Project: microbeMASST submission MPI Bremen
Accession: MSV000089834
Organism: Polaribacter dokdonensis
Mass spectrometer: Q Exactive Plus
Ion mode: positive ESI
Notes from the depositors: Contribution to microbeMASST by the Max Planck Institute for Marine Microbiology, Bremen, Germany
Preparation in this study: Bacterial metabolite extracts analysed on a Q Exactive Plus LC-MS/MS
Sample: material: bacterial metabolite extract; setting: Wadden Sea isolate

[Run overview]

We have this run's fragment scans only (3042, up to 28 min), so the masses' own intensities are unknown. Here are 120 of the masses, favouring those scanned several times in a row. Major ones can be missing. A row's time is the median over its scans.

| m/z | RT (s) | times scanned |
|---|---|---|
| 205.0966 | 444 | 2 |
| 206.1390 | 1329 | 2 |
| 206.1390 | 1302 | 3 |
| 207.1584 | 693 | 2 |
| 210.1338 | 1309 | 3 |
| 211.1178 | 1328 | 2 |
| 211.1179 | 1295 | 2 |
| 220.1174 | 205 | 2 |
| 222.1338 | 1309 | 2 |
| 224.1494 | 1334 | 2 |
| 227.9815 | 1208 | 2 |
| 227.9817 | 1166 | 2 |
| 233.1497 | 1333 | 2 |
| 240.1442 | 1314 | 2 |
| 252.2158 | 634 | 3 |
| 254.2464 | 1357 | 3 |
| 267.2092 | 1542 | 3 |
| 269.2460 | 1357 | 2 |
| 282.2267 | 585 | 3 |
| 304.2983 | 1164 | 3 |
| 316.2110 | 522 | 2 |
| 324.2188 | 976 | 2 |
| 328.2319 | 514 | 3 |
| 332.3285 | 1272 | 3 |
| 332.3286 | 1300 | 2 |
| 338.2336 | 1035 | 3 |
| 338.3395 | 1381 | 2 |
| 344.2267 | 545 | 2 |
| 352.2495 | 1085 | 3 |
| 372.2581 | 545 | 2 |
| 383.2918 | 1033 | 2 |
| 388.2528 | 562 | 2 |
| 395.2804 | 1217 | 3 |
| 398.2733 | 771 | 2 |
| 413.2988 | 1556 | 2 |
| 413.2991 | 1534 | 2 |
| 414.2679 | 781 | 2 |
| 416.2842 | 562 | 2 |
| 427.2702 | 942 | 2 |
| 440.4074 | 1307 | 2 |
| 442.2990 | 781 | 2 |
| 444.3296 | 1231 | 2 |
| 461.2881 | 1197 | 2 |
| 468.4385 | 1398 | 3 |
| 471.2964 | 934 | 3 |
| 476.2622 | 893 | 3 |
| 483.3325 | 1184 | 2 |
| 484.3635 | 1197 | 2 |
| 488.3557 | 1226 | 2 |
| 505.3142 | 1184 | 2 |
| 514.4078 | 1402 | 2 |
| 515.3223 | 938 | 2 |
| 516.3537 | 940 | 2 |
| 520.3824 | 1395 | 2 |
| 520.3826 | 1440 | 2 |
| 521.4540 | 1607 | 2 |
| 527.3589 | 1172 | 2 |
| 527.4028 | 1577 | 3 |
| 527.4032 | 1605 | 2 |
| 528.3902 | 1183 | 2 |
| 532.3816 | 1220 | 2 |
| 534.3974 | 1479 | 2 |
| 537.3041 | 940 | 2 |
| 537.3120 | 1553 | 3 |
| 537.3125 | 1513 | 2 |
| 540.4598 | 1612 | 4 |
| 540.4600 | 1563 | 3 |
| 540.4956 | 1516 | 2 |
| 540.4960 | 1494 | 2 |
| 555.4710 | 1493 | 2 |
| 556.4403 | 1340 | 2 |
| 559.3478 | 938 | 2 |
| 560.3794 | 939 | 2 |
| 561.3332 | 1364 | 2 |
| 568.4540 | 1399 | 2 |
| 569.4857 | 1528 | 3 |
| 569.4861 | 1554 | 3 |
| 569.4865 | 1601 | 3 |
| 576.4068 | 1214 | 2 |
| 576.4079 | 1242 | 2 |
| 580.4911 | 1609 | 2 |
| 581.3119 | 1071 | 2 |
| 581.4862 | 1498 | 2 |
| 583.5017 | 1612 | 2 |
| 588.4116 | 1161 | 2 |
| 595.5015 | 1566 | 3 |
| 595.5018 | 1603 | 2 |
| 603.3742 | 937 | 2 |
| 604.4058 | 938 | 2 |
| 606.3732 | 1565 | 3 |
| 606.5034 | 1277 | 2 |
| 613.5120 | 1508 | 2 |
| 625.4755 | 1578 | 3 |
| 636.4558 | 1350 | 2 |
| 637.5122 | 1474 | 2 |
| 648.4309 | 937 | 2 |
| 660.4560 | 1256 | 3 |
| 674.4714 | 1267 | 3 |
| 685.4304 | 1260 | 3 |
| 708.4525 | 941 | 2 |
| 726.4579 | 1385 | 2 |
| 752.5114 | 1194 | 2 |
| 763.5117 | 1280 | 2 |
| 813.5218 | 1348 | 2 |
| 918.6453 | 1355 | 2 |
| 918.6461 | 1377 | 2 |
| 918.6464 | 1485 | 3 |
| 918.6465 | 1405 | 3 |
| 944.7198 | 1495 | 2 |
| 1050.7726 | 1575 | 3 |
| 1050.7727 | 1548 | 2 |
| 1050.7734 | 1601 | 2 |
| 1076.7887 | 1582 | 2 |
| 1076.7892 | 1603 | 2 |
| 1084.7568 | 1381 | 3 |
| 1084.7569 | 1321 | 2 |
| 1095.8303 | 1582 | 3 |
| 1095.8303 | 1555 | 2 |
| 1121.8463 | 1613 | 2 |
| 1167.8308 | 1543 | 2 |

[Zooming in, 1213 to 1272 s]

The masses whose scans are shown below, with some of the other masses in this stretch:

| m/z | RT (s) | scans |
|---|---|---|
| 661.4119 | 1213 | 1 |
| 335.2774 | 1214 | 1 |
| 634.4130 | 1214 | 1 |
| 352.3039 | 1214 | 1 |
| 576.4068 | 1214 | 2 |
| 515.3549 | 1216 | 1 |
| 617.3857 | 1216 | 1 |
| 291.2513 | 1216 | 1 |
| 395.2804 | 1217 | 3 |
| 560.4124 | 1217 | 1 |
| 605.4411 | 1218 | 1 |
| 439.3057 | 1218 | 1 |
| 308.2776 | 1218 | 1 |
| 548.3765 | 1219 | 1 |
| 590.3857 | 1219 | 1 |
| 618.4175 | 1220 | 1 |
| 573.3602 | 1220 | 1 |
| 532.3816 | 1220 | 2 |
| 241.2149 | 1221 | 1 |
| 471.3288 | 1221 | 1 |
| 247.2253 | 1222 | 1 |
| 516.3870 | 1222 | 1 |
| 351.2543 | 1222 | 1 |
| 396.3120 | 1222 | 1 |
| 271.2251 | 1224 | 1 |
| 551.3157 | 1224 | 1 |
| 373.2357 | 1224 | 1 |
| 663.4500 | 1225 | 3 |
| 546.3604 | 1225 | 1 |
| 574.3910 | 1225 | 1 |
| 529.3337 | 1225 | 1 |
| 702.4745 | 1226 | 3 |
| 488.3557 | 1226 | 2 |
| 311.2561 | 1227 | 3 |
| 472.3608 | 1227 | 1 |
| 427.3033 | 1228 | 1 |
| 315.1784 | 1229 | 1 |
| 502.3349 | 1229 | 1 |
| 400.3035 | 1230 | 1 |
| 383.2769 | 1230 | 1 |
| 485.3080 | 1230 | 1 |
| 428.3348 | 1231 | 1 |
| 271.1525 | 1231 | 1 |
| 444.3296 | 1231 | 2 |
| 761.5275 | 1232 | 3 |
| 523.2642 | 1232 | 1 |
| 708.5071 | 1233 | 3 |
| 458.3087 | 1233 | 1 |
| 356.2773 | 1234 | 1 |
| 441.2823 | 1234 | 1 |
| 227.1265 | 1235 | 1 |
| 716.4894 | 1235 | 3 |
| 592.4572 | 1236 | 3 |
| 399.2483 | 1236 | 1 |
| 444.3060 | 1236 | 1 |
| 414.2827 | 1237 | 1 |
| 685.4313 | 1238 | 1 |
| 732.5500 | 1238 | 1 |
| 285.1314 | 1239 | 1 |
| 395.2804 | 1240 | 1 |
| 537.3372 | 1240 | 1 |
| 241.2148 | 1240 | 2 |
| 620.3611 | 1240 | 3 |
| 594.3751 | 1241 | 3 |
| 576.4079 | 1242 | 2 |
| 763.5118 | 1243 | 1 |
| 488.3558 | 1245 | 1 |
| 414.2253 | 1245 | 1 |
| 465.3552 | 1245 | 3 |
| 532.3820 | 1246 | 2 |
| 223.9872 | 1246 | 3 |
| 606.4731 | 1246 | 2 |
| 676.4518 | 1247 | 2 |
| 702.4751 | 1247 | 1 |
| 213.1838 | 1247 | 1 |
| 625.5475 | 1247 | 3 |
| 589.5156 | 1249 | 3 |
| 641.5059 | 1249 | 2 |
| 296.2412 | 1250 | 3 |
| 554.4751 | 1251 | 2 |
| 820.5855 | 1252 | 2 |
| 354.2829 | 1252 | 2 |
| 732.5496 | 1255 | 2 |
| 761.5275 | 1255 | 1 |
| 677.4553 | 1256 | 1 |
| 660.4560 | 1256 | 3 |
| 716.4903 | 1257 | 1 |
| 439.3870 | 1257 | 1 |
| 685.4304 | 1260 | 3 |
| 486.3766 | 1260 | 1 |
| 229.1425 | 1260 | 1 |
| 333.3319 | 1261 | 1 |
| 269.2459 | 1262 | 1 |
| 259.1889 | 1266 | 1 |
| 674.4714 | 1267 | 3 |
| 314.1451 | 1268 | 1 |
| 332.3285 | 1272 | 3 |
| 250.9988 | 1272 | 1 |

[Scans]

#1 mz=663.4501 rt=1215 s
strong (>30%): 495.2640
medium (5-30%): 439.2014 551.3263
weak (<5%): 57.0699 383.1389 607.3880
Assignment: C42H63O4P, seen as [M+H]+. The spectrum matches Tris(2,4-di-tert-butylphenyl)phosphate, CC(C)(C)c1ccc(OP(=O)(Oc2ccc(C(C)(C)C)cc2C(C)(C)C)Oc2ccc(C(C)(C)C)cc2C(C)(C)C)c(C(C)(C)C)c1 (MSI level 2). Belongs to Organic phosphoric acids and derivatives.
Assigned peaks: 607.3880 = C38H56O4P+ loss of C4H8; 551.3263 = C34H48O4P+; 495.2640 = C30H40O4P+; 439.2014 = C26H32O4P+; 383.1389 = C22H24O4P+

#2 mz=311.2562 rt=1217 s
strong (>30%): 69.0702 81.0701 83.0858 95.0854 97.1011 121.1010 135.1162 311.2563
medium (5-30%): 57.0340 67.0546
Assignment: The ion is C19H35O3+. May be an in-source fragment. (p = 1.00).
Assigned peaks: 311.2563 = C19H35O3+ (precursor); 135.1162 = C10H15+; 121.1010 = C9H13+; 97.1011 = C7H13+; 95.0854 = C7H11+; 83.0858 = C6H11+; 81.0701 = C6H9+; 69.0702 = C5H9+; 67.0546 = C5H7+; 57.0340 = C3H5O+

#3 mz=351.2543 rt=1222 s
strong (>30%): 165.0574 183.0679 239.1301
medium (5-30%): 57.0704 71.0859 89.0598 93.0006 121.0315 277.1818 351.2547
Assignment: The ion is best explained as C18H39O4S+.
Assigned peaks: 351.2547 = C18H39O4S+ (precursor); 277.1818 = C14H29O3S+ loss of C4H10O; 239.1301 = C10H23O4S+; 183.0679 = C6H15O4S+; 165.0574 = C6H13O3S+; 121.0315 = C4H9O2S+; 93.0006 = C2H5O2S+; 71.0859 = C5H11+; 57.0704 = C4H9+

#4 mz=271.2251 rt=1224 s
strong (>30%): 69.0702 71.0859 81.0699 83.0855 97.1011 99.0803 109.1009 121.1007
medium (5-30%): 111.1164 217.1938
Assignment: The ion is C16H31O3+. (p = 1.00).
Assigned peaks: 121.1007 = C9H13+; 111.1164 = C8H15+; 109.1009 = C8H13+; 99.0803 = C6H11O+; 97.1011 = C7H13+; 83.0855 = C6H11+; 81.0699 = C6H9+; 71.0859 = C5H11+; 69.0702 = C5H9+

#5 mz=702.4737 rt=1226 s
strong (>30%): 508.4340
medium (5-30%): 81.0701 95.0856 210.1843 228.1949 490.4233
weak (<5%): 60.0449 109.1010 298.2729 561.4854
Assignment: Ion formula probably C37H68NO11+. (p = 0.61).
Assigned peaks: 561.4854 = C36H65O4+; 508.4340 = C31H58NO4+; 490.4233 = C31H56NO3+; 298.2729 = C18H36NO2+; 228.1949 = C13H26NO2+; 210.1843 = C13H24NO+; 109.1010 = C8H13+; 95.0856 = C7H11+; 81.0701 = C6H9+; 60.0449 = C2H6NO+

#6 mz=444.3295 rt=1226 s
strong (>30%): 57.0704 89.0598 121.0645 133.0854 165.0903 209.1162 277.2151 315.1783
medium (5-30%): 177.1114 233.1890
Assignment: The ion is C24H46NO6+. (p = 1.00). Likely class: Benzene and substituted derivatives.
Assigned peaks: 233.1890 = C16H25O+; 209.1162 = C12H17O3+; 165.0903 = C10H13O2+; 121.0645 = C8H9O+; 57.0704 = C4H9+

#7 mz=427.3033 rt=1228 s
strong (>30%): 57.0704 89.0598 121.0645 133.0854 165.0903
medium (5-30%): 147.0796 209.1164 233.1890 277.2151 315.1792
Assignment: Tentatively CC(C)(C)CC(C)(C)c1ccc(OCCOCCOCCOCCOCCO)cc1 (C24H42O6, [M+H]+). (p = 0.70). Likely class: Benzene and substituted derivatives.
Ranked candidates for C24H42O6 [M+H]+: CC(C)(C)CC(C)(C)c1ccc(OCCOCCOCCOCCOCCO)cc1, p=0.70; not listed, p=0.30
Assigned peaks: 315.1792 = C16H27O6+; 277.2151 = C18H29O2+; 233.1890 = C16H25O+; 209.1164 = C12H17O3+; 165.0903 = C10H13O2+; 147.0796 = C10H11O+; 121.0645 = C8H9O+; 57.0704 = C4H9+

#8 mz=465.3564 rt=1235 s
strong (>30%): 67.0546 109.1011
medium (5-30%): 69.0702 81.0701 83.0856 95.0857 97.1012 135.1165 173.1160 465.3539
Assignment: Ion formula probably C28H49O5+. May be an in-source fragment. (p = 0.65).
Assigned peaks: 465.3539 = C28H49O5+ (precursor); 135.1165 = C10H15+; 109.1011 = C8H13+; 97.1012 = C7H13+; 95.0857 = C7H11+; 83.0856 = C6H11+; 81.0701 = C6H9+; 69.0702 = C5H9+; 67.0546 = C5H7+

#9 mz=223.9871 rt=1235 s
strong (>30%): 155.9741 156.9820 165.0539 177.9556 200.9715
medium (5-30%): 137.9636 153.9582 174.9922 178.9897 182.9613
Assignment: Likely inorganic or metal-containing ion. (p = 0.80)

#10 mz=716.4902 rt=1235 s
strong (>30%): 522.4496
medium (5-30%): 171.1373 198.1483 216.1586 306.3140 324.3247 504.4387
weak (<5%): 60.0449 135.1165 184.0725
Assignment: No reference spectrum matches. Tentative formulas, best first: C38H70NO11+ 0.70. Under C38H70NO11+: fragments: 522.4496 C32H60NO4+, 504.4387 C32H58NO3+, 324.3247 C21H42NO+, 306.3140 C21H40N+, 216.1586 C11H22NO3+, 198.1483 C11H20NO2+, 171.1373 C10H19O2+, 60.0449 C2H6NO+.

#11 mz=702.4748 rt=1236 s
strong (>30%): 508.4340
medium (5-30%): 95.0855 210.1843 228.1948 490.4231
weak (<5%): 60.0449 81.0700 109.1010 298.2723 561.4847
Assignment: Ion formula probably C37H68NO11+. (p = 0.61).
Assigned peaks: 561.4847 = C36H65O4+; 508.4340 = C31H58NO4+; 490.4231 = C31H56NO3+; 228.1948 = C13H26NO2+; 210.1843 = C13H24NO+; 109.1010 = C8H13+; 95.0855 = C7H11+; 81.0700 = C6H9+; 60.0449 = C2H6NO+

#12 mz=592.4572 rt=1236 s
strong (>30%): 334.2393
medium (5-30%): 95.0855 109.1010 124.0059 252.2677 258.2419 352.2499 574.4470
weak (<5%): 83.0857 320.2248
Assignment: [M+H]+ of C32H65NO6S; a weak lead is CC(C)CCCCCCCCCCCC(O)C(CS(=O)(=O)O)NC(=O)C(O)CCCCCCCCCCC(C)C or something close to it. (p = 0.51). Likely class: Fatty Acyls.
Ranked candidates for C32H65NO6S [M+H]+: CC(C)CCCCCCCCCCCC(O)C(CS(=O)(=O)O)NC(=O)C(O)CCCCCCCCCCC(C)C, p=0.35; CCCCCCCCCCCCCCC(O)C(CS(=O)(=O)O)NC(=O)C(O)CCCCCCCCCCCCC, p=0.12; not listed, p=0.53
Assigned peaks: 574.4470 = C32H64NO5S+ loss of H2O; 352.2499 = C17H38NO4S+; 334.2393 = C17H36NO3S+; 258.2419 = C15H32NO2+; 252.2677 = C17H34N+; 124.0059 = C2H6NO3S+; 109.1010 = C8H13+; 95.0855 = C7H11+

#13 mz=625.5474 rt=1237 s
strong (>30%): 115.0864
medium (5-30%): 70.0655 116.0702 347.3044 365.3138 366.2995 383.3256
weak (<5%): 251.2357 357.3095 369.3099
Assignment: Ion C37H73N2O5+, likely [M+H]+ of C37H72N2O5; structure open. (p = 1.00).
Ranked candidates for C37H72N2O5 [M+H]+: Ornithine-containing lipid, CC(C)CCCCCCCCCCCC(=O)OC(CCCCCCCCCCCC(C)C)CC(=O)NC(CCCN)C(=O)O, p=0.19; CCCCCCCCCCCCCCC(CC(=O)NC(CCCN)C(=O)O)OC(=O)CCCCCCCCCCCC(C)C (in silico), p=0.05; not listed, p=0.76
Assigned peaks: 383.3256 = C22H43N2O3+; 366.2995 = C22H40NO3+; 116.0702 = C5H10NO2+; 115.0864 = C5H11N2O+; 70.0655 = C4H8N+

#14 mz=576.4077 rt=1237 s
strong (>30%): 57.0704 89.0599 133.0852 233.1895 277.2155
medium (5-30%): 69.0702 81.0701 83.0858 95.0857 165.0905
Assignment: Tentatively Anapoe-X-114, CC(C)(C)CC(C)(C)c1ccc(OCCOCCOCCOCCOCCOCCOCCOCCO)cc1 (C30H54O9, [M+NH4]+). (p = 0.69). Likely class: Benzene and substituted derivatives.
Ranked candidates for C30H54O9 [M+NH4]+: Anapoe-X-114, CC(C)(C)CC(C)(C)c1ccc(OCCOCCOCCOCCOCCOCCOCCOCCO)cc1, p=0.69; not listed, p=0.31
Assigned peaks: 277.2155 = C18H29O2+; 233.1895 = C16H25O+; 165.0905 = C10H13O2+; 133.0852 = C6H13O3+; 95.0857 = C7H11+; 89.0599 = C4H9O2+; 83.0858 = C6H11+; 81.0701 = C6H9+; 69.0702 = C5H9+; 57.0704 = C4H9+

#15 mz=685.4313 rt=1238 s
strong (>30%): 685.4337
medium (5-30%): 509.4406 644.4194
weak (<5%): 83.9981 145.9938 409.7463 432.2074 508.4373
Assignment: The ion is C42H63NaO4P+. Another ion of the same compound would help confirm this.

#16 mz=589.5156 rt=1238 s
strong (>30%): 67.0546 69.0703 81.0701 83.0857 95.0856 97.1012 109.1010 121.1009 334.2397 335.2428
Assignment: The ion is C38H69O4+. (p = 0.99). Likely class: Glycerolipids.
Assigned peaks: 121.1009 = C9H13+; 109.1010 = C8H13+; 97.1012 = C7H13+; 95.0856 = C7H11+; 83.0857 = C6H11+; 81.0701 = C6H9+; 69.0703 = C5H9+; 67.0546 = C5H7+

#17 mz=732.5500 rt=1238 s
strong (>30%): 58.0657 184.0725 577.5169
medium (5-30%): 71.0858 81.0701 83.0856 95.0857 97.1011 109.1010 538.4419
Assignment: Ion C40H79NO8P+, likely [M+H]+ of C40H78NO8P; structure open. (p = 0.99).
Ranked candidates for C40H78NO8P [M+H]+: PE-NMe(18:0/16:1(9Z)), CCCCCCC=CCCCCCCCC(=O)OC(COC(=O)CCCCCCCCCCCCCCCCC)COP(=O)(O)OCCNC, p=0.19; PE-NMe(16:1(9Z)/18:0), CCCCCCC=CCCCCCCCC(=O)OCC(COP(=O)(O)OCCNC)OC(=O)CCCCCCCCCCCCCCCCC, p=0.16; not listed, p=0.65
Assigned peaks: 577.5169 = C37H69O4+; 184.0725 = C5H15NO4P+; 109.1010 = C8H13+; 97.1011 = C7H13+; 95.0857 = C7H11+; 83.0856 = C6H11+; 81.0701 = C6H9+; 71.0858 = C5H11+; 58.0657 = C3H8N+

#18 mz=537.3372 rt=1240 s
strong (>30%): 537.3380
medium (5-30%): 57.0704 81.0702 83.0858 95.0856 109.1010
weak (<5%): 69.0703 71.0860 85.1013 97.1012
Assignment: [M+Na]+ of C28H50O8, probably CC(C)(C)CC(C)(C)c1ccc(OCCOCCOCCOCCOCCOCCOCCO)cc1. (p = 0.73). Likely class: Benzene and substituted derivatives. Another ion of the same compound would help confirm this.
Assigned peaks: 537.3380 = C28H50NaO8+ (precursor); 109.1010 = C8H13+; 97.1012 = C7H13+; 95.0856 = C7H11+; 85.1013 = C6H13+; 83.0858 = C6H11+; 81.0702 = C6H9+; 71.0860 = C5H11+; 69.0703 = C5H9+; 57.0704 = C4H9+

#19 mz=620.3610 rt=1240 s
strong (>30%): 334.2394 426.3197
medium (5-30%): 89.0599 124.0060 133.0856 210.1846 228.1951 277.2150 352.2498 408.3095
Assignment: Ion formula probably C30H54NO12+. (p = 0.77).
Assigned peaks: 426.3197 = C24H44NO5+; 408.3095 = C24H42NO4+; 277.2150 = C18H29O2+; 228.1951 = C13H26NO2+; 210.1846 = C13H24NO+; 133.0856 = C6H13O3+; 89.0599 = C4H9O2+

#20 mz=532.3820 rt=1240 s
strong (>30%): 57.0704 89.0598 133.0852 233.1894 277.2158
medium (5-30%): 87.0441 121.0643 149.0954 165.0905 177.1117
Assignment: [M+NH4]+ of C28H50O8, probably CC(C)(C)CC(C)(C)c1ccc(OCCOCCOCCOCCOCCOCCOCCO)cc1. (p = 0.78). Likely class: Benzene and substituted derivatives.
Ranked candidates for C28H50O8 [M+NH4]+: CC(C)(C)CC(C)(C)c1ccc(OCCOCCOCCOCCOCCOCCOCCO)cc1, p=0.78; not listed, p=0.22
Assigned peaks: 277.2158 = C18H29O2+; 233.1894 = C16H25O+; 165.0905 = C10H13O2+; 149.0954 = C10H13O+; 121.0643 = C8H9O+; 87.0441 = C4H7O2+; 57.0704 = C4H9+

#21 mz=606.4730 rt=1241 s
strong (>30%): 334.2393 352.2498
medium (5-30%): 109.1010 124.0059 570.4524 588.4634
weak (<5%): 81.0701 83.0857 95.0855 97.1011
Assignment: Ion C33H68NO6S+, likely [M+H]+ of C33H67NO6S; structure open. (p = 0.86). Likely class: Fatty Acyls.
Ranked candidates for C33H67NO6S [M+H]+: CC(C)CCCCCCCCCCCC(O)C(=O)NC(CS(=O)(=O)O)C(O)CCCCCCCCCCCC(C)C (in silico), p=0.07; CCCCCCCCCCCCCCC(O)C(=O)NC(CS(=O)(=O)O)C(O)CCCCCCCCCCCCCC, p=0.04; not listed, p=0.89
Assigned peaks: 588.4634 = C33H66NO5S+ loss of H2O; 570.4524 = C33H64NO4S+ loss of 2 H2O; 352.2498 = C17H38NO4S+; 334.2393 = C17H36NO3S+; 124.0059 = C2H6NO3S+; 109.1010 = C8H13+; 95.0855 = C7H11+

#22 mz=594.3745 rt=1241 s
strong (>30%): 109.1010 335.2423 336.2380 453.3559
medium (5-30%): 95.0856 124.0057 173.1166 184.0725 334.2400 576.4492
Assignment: Ion formula probably C29H57NO9P+. (p = 0.78). Likely class: Glycerophospholipids.
Assigned peaks: 453.3559 = C27H49O5+; 336.2380 = C16H34NO6+; 335.2423 = C17H35O6+; 184.0725 = C5H15NO4P+; 173.1166 = C9H17O3+; 109.1010 = C8H13+; 95.0856 = C7H11+

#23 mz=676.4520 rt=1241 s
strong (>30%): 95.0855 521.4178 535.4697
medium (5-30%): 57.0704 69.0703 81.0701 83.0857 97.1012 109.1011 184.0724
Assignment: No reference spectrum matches. Tentative formulas, best first: C35H67NO9P+ 0.38. By mass alone: 109.1011 C8H13+, 97.1012 C7H13+, 95.0855 C7H11+, 83.0857 C6H11+, 81.0701 C6H9+, 69.0703 C5H9+, 57.0704 C4H9+.

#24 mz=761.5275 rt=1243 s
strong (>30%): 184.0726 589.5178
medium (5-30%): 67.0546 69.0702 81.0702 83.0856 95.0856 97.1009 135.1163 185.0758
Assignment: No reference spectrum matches. Formula: undetermined. By mass alone: 135.1163 C10H15+, 97.1009 C7H13+, 95.0856 C7H11+, 83.0856 C6H11+, 81.0702 C6H9+, 69.0702 C5H9+, 67.0546 C5H7+.

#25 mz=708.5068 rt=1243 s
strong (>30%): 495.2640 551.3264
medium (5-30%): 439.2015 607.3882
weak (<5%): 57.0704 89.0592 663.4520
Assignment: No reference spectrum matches. Tentative formulas, best first: C46H66N3O3+ 0.09.

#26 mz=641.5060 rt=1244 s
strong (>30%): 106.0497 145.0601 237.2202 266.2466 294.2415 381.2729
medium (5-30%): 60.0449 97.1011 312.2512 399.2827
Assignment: Ion C36H69N2O7+, likely [M+H]+ of C36H68N2O7; structure open. (p = 1.00). Likely class: Carboxylic acids and derivatives.
Ranked candidates for C36H68N2O7 [M+H]+: CC(C)CCCCCCCCCCCC(=O)OC(CCCCCCCCCCC(C)C)CC(=O)NCC(=O)NC(CO)C(=O)O, p=0.10; Topostin D (D640), CCCCCCCCCCCCCC(CC(=O)NCC(=O)NC(CO)C(=O)O)OC(=O)CCCCCCCCCCCC(C)C, p=0.08; not listed, p=0.82
Assigned peaks: 381.2729 = C21H37N2O4+; 294.2415 = C18H32NO2+; 266.2466 = C17H32NO+; 237.2202 = C16H29O+; 145.0601 = C5H9N2O3+; 106.0497 = C3H8NO3+; 97.1011 = C7H13+; 60.0449 = C2H6NO+

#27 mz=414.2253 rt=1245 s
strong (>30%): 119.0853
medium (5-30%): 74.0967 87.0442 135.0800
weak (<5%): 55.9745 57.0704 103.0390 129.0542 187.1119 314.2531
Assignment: The ion is C24H32NO5+. (p = 0.99).
Assigned peaks: 135.0800 = C9H11O+; 129.0542 = C6H9O3+; 119.0853 = C9H11+; 103.0390 = C4H7O3+; 87.0442 = C4H7O2+; 57.0704 = C4H9+

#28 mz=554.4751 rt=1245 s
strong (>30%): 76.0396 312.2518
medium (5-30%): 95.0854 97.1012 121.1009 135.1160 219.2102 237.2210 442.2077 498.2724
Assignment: [M+H]+ of C33H63NO5; a weak lead is CC(C)CCCCCCCCCCCC(=O)OC(CCCCCCCCCCC(C)C)CC(=O)NCC(=O)O or something close to it. (p = 0.52).
Ranked candidates for C33H63NO5 [M+H]+: CC(C)CCCCCCCCCCCC(=O)OC(CCCCCCCCCCC(C)C)CC(=O)NCC(=O)O, p=0.09; Topostin B-553, CCCCCCCCCCCCCC(CC(=O)NCC(=O)O)OC(=O)CCCCCCCCCCCC(C)C, p=0.09; NAGly 15:0/16:0, CCCCCCCCCCCCCCC(=O)OC(CCCCCCCC)CCCCCCC(=O)NCC(=O)O, p=0.04; not listed, p=0.78
Assigned peaks: 312.2518 = C18H34NO3+; 237.2210 = C16H29O+; 219.2102 = C16H27+; 135.1160 = C10H15+; 121.1009 = C9H13+; 97.1012 = C7H13+; 95.0854 = C7H11+; 76.0396 = C2H6NO2+

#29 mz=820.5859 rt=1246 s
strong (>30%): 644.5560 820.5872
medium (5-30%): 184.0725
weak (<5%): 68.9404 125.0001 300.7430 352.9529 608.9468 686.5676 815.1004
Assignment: Ion formula probably C42H82N3O12+. Another ion of the same compound would help confirm this. (p = 0.68).
Assigned peaks: 820.5872 = C42H82N3O12+ (precursor); 644.5560 = C36H74N3O6+

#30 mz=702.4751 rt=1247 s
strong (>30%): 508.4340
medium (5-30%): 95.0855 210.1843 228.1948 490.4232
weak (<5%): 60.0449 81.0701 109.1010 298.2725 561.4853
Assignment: Ion formula probably C37H68NO11+. (p = 0.61).
Assigned peaks: 561.4853 = C36H65O4+; 508.4340 = C31H58NO4+; 490.4232 = C31H56NO3+; 228.1948 = C13H26NO2+; 210.1843 = C13H24NO+; 95.0855 = C7H11+; 81.0701 = C6H9+; 60.0449 = C2H6NO+

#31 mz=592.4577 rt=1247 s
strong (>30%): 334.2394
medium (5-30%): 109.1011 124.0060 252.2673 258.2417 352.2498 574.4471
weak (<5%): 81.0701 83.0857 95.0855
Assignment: [M+H]+ of C32H65NO6S; a weak lead is CC(C)CCCCCCCCCCCC(O)C(CS(=O)(=O)O)NC(=O)C(O)CCCCCCCCCCC(C)C or something close to it. (p = 0.51).
Ranked candidates for C32H65NO6S [M+H]+: CC(C)CCCCCCCCCCCC(O)C(CS(=O)(=O)O)NC(=O)C(O)CCCCCCCCCCC(C)C, p=0.35; CCCCCCCCCCCCCCC(O)C(CS(=O)(=O)O)NC(=O)C(O)CCCCCCCCCCCCC, p=0.12; not listed, p=0.53
Assigned peaks: 574.4471 = C32H64NO5S+ loss of H2O; 352.2498 = C17H38NO4S+; 334.2394 = C17H36NO3S+; 258.2417 = C15H32NO2+; 252.2673 = C17H34N+; 124.0060 = C2H6NO3S+; 109.1011 = C8H13+; 95.0855 = C7H11+

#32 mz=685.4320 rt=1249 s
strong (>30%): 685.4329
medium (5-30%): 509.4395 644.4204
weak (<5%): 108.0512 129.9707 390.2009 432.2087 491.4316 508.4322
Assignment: The ion is C42H63NaO4P+. Another ion of the same compound would help confirm this.

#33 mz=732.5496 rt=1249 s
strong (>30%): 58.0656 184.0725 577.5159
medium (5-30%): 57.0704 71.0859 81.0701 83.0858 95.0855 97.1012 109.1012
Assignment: The ion is C40H79NO8P+. (p = 0.99). Likely class: Glycerophospholipids.
Assigned peaks: 184.0725 = C5H15NO4P+; 109.1012 = C8H13+; 97.1012 = C7H13+; 95.0855 = C7H11+; 83.0858 = C6H11+; 81.0701 = C6H9+; 71.0859 = C5H11+; 58.0656 = C3H8N+; 57.0704 = C4H9+

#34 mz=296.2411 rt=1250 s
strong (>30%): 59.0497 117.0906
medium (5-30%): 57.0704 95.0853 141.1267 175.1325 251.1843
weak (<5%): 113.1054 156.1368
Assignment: Ion formula probably C14H34NO5+. (p = 0.71).
Ranked candidates for C14H30O5 [M+NH4]+: CCOCC(C)OCC(C)OCC(C)OCC(C)O, p=0.27; 2-[2-[2-(2-ethoxypropoxy)propoxy]propoxy]propan-1-ol, CCOC(C)COC(C)COC(C)COC(C)CO, p=0.08; CCOCCCOCCCOCCCOCCCO (in silico), p=0.03; not listed, p=0.62
Assigned peaks: 251.1843 = C12H27O5+ loss of C2H7N; 141.1267 = C9H17O+; 117.0906 = C6H13O2+; 95.0853 = C7H11+; 59.0497 = C3H7O+; 57.0704 = C4H9+

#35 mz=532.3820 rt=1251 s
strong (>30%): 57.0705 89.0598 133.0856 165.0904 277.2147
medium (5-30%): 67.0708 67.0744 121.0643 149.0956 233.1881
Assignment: [M+NH4]+ of C28H50O8, probably CC(C)(C)CC(C)(C)c1ccc(OCCOCCOCCOCCOCCOCCOCCO)cc1. (p = 0.77). Likely class: Benzene and substituted derivatives.
Ranked candidates for C28H50O8 [M+NH4]+: CC(C)(C)CC(C)(C)c1ccc(OCCOCCOCCOCCOCCOCCOCCO)cc1, p=0.77; not listed, p=0.23
Assigned peaks: 277.2147 = C18H29O2+; 165.0904 = C10H13O2+; 149.0956 = C10H13O+; 121.0643 = C8H9O+; 57.0705 = C4H9+

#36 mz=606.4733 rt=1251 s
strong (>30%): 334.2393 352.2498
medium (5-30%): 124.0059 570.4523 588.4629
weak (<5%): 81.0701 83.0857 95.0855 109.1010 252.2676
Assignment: Ion C33H68NO6S+, likely [M+H]+ of C33H67NO6S; structure open. (p = 0.86). Likely class: Fatty Acyls.
Ranked candidates for C33H67NO6S [M+H]+: CC(C)CCCCCCCCCCCC(O)C(=O)NC(CS(=O)(=O)O)C(O)CCCCCCCCCCCC(C)C (in silico), p=0.07; CCCCCCCCCCCCCCC(O)C(=O)NC(CS(=O)(=O)O)C(O)CCCCCCCCCCCCCC, p=0.04; not listed, p=0.89
Assigned peaks: 588.4629 = C33H66NO5S+ loss of H2O; 570.4523 = C33H64NO4S+ loss of 2 H2O; 352.2498 = C17H38NO4S+; 334.2393 = C17H36NO3S+; 124.0059 = C2H6NO3S+; 109.1010 = C8H13+; 95.0855 = C7H11+

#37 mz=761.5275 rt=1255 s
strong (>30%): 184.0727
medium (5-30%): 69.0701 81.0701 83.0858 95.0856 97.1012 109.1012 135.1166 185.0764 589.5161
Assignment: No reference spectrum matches. Formula: undetermined. By mass alone: 135.1166 C10H15+, 109.1012 C8H13+, 97.1012 C7H13+, 95.0856 C7H11+, 83.0858 C6H11+, 81.0701 C6H9+, 69.0701 C5H9+.

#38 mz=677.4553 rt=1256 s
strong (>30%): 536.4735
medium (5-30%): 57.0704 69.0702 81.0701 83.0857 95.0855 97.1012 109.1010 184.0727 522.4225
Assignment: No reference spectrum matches. Formula: undetermined. By mass alone: 109.1010 C8H13+, 97.1012 C7H13+, 95.0855 C7H11+, 83.0857 C6H11+, 81.0701 C6H9+, 69.0702 C5H9+, 57.0704 C4H9+.

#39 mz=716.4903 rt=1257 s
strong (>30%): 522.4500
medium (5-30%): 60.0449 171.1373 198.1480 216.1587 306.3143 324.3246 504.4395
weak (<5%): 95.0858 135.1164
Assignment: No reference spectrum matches. Tentative formulas, best first: C38H70NO11+ 0.69. Under C38H70NO11+: assigned product ions: 522.4500 C32H60NO4+, 504.4395 C32H58NO3+, 324.3246 C21H42NO+, 306.3143 C21H40N+, 216.1587 C11H22NO3+, 198.1480 C11H20NO2+, 171.1373 C10H19O2+, 135.1164 C10H15+, 60.0449 C2H6NO+.

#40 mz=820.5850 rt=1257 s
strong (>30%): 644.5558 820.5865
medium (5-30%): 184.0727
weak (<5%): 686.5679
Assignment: Ion C42H82N3O12+, likely [2M+NH4]+ of C21H39NO6; structure open. Another ion of the same compound would help confirm this. (p = 0.77).
Assigned peaks: 820.5865 = C42H82N3O12+ (precursor); 644.5558 = C36H74N3O6+

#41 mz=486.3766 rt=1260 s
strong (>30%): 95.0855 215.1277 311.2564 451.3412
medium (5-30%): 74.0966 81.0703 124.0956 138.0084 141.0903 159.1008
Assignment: The ion is C27H52NO6+. (p = 0.97). Likely class: Glycerolipids.
Assigned peaks: 451.3412 = C27H47O5+ loss of H2O + NH3; 215.1277 = C11H19O4+; 159.1008 = C8H15O3+; 141.0903 = C8H13O2+; 95.0855 = C7H11+; 81.0703 = C6H9+

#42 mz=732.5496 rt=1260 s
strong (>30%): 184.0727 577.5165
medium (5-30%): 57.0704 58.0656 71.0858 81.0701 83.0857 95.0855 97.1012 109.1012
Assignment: Ion C40H79NO8P+, likely [M+H]+ of C40H78NO8P; structure open. (p = 0.99). Likely class: Glycerophospholipids.
Ranked candidates for C40H78NO8P [M+H]+: PE-NMe(18:0/16:1(9Z)), CCCCCCC=CCCCCCCCC(=O)OC(COC(=O)CCCCCCCCCCCCCCCCC)COP(=O)(O)OCCNC, p=0.19; PE-NMe(16:1(9Z)/18:0), CCCCCCC=CCCCCCCCC(=O)OCC(COP(=O)(O)OCCNC)OC(=O)CCCCCCCCCCCCCCCCC, p=0.16; not listed, p=0.65
Assigned peaks: 577.5165 = C37H69O4+; 184.0727 = C5H15NO4P+; 109.1012 = C8H13+; 97.1012 = C7H13+; 95.0855 = C7H11+; 83.0857 = C6H11+; 81.0701 = C6H9+; 71.0858 = C5H11+; 58.0656 = C3H8N+; 57.0704 = C4H9+

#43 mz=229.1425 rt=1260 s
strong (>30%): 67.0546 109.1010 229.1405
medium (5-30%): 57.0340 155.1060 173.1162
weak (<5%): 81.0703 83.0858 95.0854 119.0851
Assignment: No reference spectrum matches. Tentative formulas, best first: C12H21O4+ 0.83. Top candidate: [M+H]+ of C12H20O4. Under C12H21O4+: assigned ions: 173.1162 C9H17O3+, 155.1060 C9H15O2+, 109.1010 C8H13+, 95.0854 C7H11+, 83.0858 C6H11+, 81.0703 C6H9+, 67.0546 C5H7+, 57.0340 C3H5O+.

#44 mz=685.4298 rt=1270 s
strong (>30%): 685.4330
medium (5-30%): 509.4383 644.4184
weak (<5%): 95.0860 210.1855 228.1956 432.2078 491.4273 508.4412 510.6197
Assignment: The ion is C42H63NaO4P+. Another ion of the same compound would help confirm this.

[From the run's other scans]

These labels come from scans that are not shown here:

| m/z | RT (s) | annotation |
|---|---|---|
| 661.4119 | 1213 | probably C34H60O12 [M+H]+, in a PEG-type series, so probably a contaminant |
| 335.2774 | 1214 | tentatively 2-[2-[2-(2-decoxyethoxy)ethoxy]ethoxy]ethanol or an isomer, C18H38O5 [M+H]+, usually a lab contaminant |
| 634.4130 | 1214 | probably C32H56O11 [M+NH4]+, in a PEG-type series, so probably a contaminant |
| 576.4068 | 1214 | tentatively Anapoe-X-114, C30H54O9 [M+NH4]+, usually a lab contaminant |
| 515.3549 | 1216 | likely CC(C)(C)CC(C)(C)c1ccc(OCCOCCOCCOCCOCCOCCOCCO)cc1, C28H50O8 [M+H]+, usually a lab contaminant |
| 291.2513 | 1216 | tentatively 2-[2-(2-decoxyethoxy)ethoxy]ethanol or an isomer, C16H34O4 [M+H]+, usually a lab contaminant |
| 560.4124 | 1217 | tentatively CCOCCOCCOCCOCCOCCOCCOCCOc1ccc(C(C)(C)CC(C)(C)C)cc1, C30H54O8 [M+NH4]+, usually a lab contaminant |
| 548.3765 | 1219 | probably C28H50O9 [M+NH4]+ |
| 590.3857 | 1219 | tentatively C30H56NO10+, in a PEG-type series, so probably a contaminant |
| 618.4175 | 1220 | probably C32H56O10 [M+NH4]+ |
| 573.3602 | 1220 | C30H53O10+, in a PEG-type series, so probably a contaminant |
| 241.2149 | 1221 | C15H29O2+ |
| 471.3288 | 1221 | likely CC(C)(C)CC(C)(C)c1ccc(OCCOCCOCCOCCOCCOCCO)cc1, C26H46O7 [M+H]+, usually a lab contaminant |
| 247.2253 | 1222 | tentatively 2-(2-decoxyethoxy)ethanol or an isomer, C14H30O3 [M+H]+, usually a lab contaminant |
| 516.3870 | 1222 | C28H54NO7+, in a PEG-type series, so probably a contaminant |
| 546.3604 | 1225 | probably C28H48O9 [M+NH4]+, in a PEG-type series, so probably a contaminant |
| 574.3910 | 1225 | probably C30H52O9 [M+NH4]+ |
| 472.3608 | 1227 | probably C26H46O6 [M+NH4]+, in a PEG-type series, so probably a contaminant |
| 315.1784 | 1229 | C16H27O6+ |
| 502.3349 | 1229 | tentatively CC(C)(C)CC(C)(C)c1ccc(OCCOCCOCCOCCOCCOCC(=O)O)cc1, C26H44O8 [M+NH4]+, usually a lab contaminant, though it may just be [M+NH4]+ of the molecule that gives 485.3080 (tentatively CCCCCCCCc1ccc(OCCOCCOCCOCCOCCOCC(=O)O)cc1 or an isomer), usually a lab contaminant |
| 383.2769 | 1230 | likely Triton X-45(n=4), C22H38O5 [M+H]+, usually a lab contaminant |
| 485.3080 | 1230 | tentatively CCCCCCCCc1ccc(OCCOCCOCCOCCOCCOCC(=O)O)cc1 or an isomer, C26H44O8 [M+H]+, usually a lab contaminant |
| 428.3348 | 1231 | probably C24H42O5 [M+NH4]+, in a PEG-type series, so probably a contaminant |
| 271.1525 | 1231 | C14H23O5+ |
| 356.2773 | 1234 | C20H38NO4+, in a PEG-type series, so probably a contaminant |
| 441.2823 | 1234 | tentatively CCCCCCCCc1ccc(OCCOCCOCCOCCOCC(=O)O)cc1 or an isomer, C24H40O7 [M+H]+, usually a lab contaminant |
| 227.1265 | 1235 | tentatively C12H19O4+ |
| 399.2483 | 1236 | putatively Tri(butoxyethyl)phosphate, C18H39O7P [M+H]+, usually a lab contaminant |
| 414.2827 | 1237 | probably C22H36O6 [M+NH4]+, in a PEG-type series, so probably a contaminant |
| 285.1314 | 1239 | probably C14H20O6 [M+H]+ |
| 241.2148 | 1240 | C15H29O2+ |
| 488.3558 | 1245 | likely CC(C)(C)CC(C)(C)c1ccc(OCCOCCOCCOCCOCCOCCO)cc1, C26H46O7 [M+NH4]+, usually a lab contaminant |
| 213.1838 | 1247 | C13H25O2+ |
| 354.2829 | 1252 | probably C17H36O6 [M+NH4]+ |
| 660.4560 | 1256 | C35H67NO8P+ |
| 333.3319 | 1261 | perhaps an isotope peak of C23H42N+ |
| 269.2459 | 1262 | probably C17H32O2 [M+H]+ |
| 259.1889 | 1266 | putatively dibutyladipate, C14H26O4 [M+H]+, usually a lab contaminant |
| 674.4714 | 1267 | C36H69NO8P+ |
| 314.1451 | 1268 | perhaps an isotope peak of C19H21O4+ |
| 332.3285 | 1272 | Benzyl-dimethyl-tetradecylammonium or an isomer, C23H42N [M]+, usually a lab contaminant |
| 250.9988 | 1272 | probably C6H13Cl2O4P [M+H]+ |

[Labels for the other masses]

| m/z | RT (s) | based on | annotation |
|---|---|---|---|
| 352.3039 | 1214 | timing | probably [M+NH4]+ of the molecule that gives 335.2774 (C18H38O5), usually a lab contaminant |
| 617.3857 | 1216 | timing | probably [M+H]+ of the molecule that gives 634.4130 (C32H56O11), in a PEG-type series, so probably a contaminant |
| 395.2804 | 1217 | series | probably a PEG-type polymer or detergent, in a series 44.026 Da apart in neutral mass |
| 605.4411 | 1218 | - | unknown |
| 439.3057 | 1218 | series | probably a PEG-type polymer or detergent, in a series 44.026 Da apart in neutral mass |
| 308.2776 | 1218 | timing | probably [M+NH4]+ of the molecule that gives 291.2513 (tentatively 2-[2-(2-decoxyethoxy)ethoxy]ethanol or an isomer), usually a lab contaminant |
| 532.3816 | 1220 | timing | probably [M+NH4]+ of the molecule that gives 515.3549 (C28H50O8), usually a lab contaminant |
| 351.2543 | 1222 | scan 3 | C18H39O4S+, in a PEG-type series, so probably a contaminant |
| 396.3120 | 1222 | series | probably a PEG-type polymer or detergent, in a series 44.026 Da apart in neutral mass |
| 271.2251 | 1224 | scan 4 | C16H31O3+ |
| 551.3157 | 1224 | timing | probably [M+Na]+ of the molecule that gives 546.3604 (C28H48O9), in a PEG-type series, so probably a contaminant |
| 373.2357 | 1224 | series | probably a PEG-type polymer or detergent, in a series 44.026 Da apart in neutral mass |
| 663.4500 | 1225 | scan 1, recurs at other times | putatively Tris(2,4-di-tert-butylphenyl)phosphate, C42H63O4P [M+H]+, usually a lab contaminant (perhaps background, or a peak's tail) |
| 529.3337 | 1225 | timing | probably [M+H]+ of the molecule that gives 546.3604 (C28H48O9), in a PEG-type series, so probably a contaminant |
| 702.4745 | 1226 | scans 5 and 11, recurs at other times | tentatively C37H68NO11+ (perhaps background, or a peak's tail) |
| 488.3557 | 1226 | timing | probably [M+NH4]+ of the molecule that gives 471.3288 (C26H46O7), usually a lab contaminant |
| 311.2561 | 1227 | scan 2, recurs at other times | C19H35O3+ (perhaps background, or a peak's tail) |
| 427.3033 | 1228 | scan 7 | tentatively CC(C)(C)CC(C)(C)c1ccc(OCCOCCOCCOCCOCCO)cc1, C24H42O6 [M+H]+, usually a lab contaminant |
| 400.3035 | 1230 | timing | probably [M+NH4]+ of the molecule that gives 383.2769 (likely Triton X-45(n=4)), usually a lab contaminant |
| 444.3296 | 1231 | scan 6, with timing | probably [M+NH4]+ of the molecule that gives 427.3033 (tentatively CC(C)(C)CC(C)(C)c1ccc(OCCOCCOCCOCCOCCO)cc1), usually a lab contaminant |
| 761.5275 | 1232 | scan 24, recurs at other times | unknown (perhaps background, or a peak's tail) |
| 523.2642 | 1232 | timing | probably [M+K]+ of the molecule that gives 485.3080 (tentatively CCCCCCCCc1ccc(OCCOCCOCCOCCOCCOCC(=O)O)cc1 or an isomer), usually a lab contaminant |
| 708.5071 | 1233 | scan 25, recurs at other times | unknown (perhaps background, or a peak's tail) |
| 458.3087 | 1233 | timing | probably [M+NH4]+ of the molecule that gives 441.2823 (tentatively CCCCCCCCc1ccc(OCCOCCOCCOCCOCC(=O)O)cc1 or an isomer), usually a lab contaminant |
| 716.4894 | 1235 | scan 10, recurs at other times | unknown (perhaps background, or a peak's tail) |
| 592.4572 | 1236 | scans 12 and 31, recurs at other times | tentatively CC(C)CCCCCCCCCCCC(O)C(CS(=O)(=O)O)NC(=O)C(O)CCCCCCCCCCC(C)C or an isomer, C32H65NO6S [M+H]+ (perhaps background, or a peak's tail) |
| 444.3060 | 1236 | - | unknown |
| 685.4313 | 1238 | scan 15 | probably C42H63NaO4P+ |
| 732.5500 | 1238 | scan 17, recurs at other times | probably C40H78NO8P [M+H]+ (perhaps background, or a peak's tail) |
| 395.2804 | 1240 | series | probably a PEG-type polymer or detergent, in a series 44.026 Da apart in neutral mass |
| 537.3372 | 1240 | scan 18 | likely CC(C)(C)CC(C)(C)c1ccc(OCCOCCOCCOCCOCCOCCOCCO)cc1, C28H50O8 [M+Na]+, usually a lab contaminant |
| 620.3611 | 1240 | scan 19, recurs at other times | tentatively C30H54NO12+ (perhaps background, or a peak's tail) |
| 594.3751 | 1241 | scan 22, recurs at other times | tentatively C29H57NO9P+ (perhaps background, or a peak's tail) |
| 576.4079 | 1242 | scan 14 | tentatively Anapoe-X-114, C30H54O9 [M+NH4]+, usually a lab contaminant |
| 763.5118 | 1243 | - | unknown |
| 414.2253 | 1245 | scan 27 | C24H32NO5+ |
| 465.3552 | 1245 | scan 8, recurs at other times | tentatively C28H49O5+ (perhaps background, or a peak's tail) |
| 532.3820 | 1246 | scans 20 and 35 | likely CC(C)(C)CC(C)(C)c1ccc(OCCOCCOCCOCCOCCOCCOCCO)cc1, C28H50O8 [M+NH4]+, usually a lab contaminant |
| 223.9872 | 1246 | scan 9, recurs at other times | probably an inorganic or metal-containing ion (perhaps background, or a peak's tail) |
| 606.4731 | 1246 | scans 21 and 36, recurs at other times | probably C33H67NO6S [M+H]+ (perhaps background, or a peak's tail) |
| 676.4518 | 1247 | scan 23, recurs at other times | unknown (perhaps background, or a peak's tail) |
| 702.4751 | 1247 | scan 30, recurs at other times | tentatively C37H68NO11+ (perhaps background, or a peak's tail) |
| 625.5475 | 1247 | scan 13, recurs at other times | probably C37H72N2O5 [M+H]+ (perhaps background, or a peak's tail) |
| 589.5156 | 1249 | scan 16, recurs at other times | C38H69O4+ (perhaps background, or a peak's tail) |
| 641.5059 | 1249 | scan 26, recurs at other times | probably C36H68N2O7 [M+H]+ (perhaps background, or a peak's tail) |
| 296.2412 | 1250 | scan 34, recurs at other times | tentatively C14H34NO5+ (perhaps background, or a peak's tail) |
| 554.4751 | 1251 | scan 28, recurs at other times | tentatively CC(C)CCCCCCCCCCCC(=O)OC(CCCCCCCCCCC(C)C)CC(=O)NCC(=O)O or an isomer, C33H63NO5 [M+H]+ (perhaps background, or a peak's tail) |
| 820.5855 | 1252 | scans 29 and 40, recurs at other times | probably C21H39NO6 [2M+NH4]+ (perhaps background, or a peak's tail) |
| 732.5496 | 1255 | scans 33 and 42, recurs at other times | probably C40H78NO8P [M+H]+ (perhaps background, or a peak's tail) |
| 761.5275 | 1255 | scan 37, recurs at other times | unknown (perhaps background, or a peak's tail) |
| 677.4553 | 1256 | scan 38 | unknown |
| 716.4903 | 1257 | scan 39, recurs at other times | unknown (perhaps background, or a peak's tail) |
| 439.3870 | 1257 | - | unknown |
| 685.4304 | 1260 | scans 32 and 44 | probably C42H63NaO4P+ |
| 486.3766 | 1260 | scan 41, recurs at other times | C27H52NO6+ (perhaps background, or a peak's tail) |
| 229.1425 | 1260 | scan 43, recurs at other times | unknown (perhaps background, or a peak's tail) |

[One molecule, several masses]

- At 1214 s, 2 masses probably come from one molecule, tentatively 2-[2-[2-(2-decoxyethoxy)ethoxy]ethoxy]ethanol or an isomer (C18H38O5), usually a lab contaminant: 335.2774 [M+H]+ and 352.3039 [M+NH4]+.
- At 1214 s, 2 masses probably come from one molecule, C32H56O11, in a PEG-type series, so probably a contaminant: 634.4130 [M+NH4]+ and 617.3857 [M+H]+.
- At 1216 s, 2 masses probably come from one molecule, likely CC(C)(C)CC(C)(C)c1ccc(OCCOCCOCCOCCOCCOCCOCCO)cc1 (C28H50O8), usually a lab contaminant: 515.3549 [M+H]+ and 532.3816 [M+NH4]+.
- At 1216 s, 2 masses probably come from one molecule, tentatively 2-[2-(2-decoxyethoxy)ethoxy]ethanol or an isomer (C16H34O4), usually a lab contaminant: 291.2513 [M+H]+ and 308.2776 [M+NH4]+.
- At 1221 s, 2 masses probably come from one molecule, likely CC(C)(C)CC(C)(C)c1ccc(OCCOCCOCCOCCOCCOCCO)cc1 (C26H46O7), usually a lab contaminant: 471.3288 [M+H]+ and 488.3557 [M+NH4]+.
- At 1225 s, 3 masses probably come from one molecule, C28H48O9, in a PEG-type series, so probably a contaminant: 546.3604 [M+NH4]+, 529.3337 [M+H]+ and 551.3157 [M+Na]+.
- At 1228 s, 2 masses probably come from one molecule, tentatively CC(C)(C)CC(C)(C)c1ccc(OCCOCCOCCOCCOCCO)cc1 (C24H42O6), usually a lab contaminant: 427.3033 [M+H]+ and 444.3296 [M+NH4]+.
- At 1230 s, 2 masses probably come from one molecule, likely Triton X-45(n=4) (C22H38O5), usually a lab contaminant: 383.2769 [M+H]+ and 400.3035 [M+NH4]+.
- At 1230 s, 2 masses probably come from one molecule, tentatively CCCCCCCCc1ccc(OCCOCCOCCOCCOCCOCC(=O)O)cc1 or an isomer (C26H44O8), usually a lab contaminant: 485.3080 [M+H]+ and 523.2642 [M+K]+.
- At 1234 s, 2 masses probably come from one molecule, tentatively CCCCCCCCc1ccc(OCCOCCOCCOCCOCC(=O)O)cc1 or an isomer (C24H40O7), usually a lab contaminant: 441.2823 [M+H]+ and 458.3087 [M+NH4]+.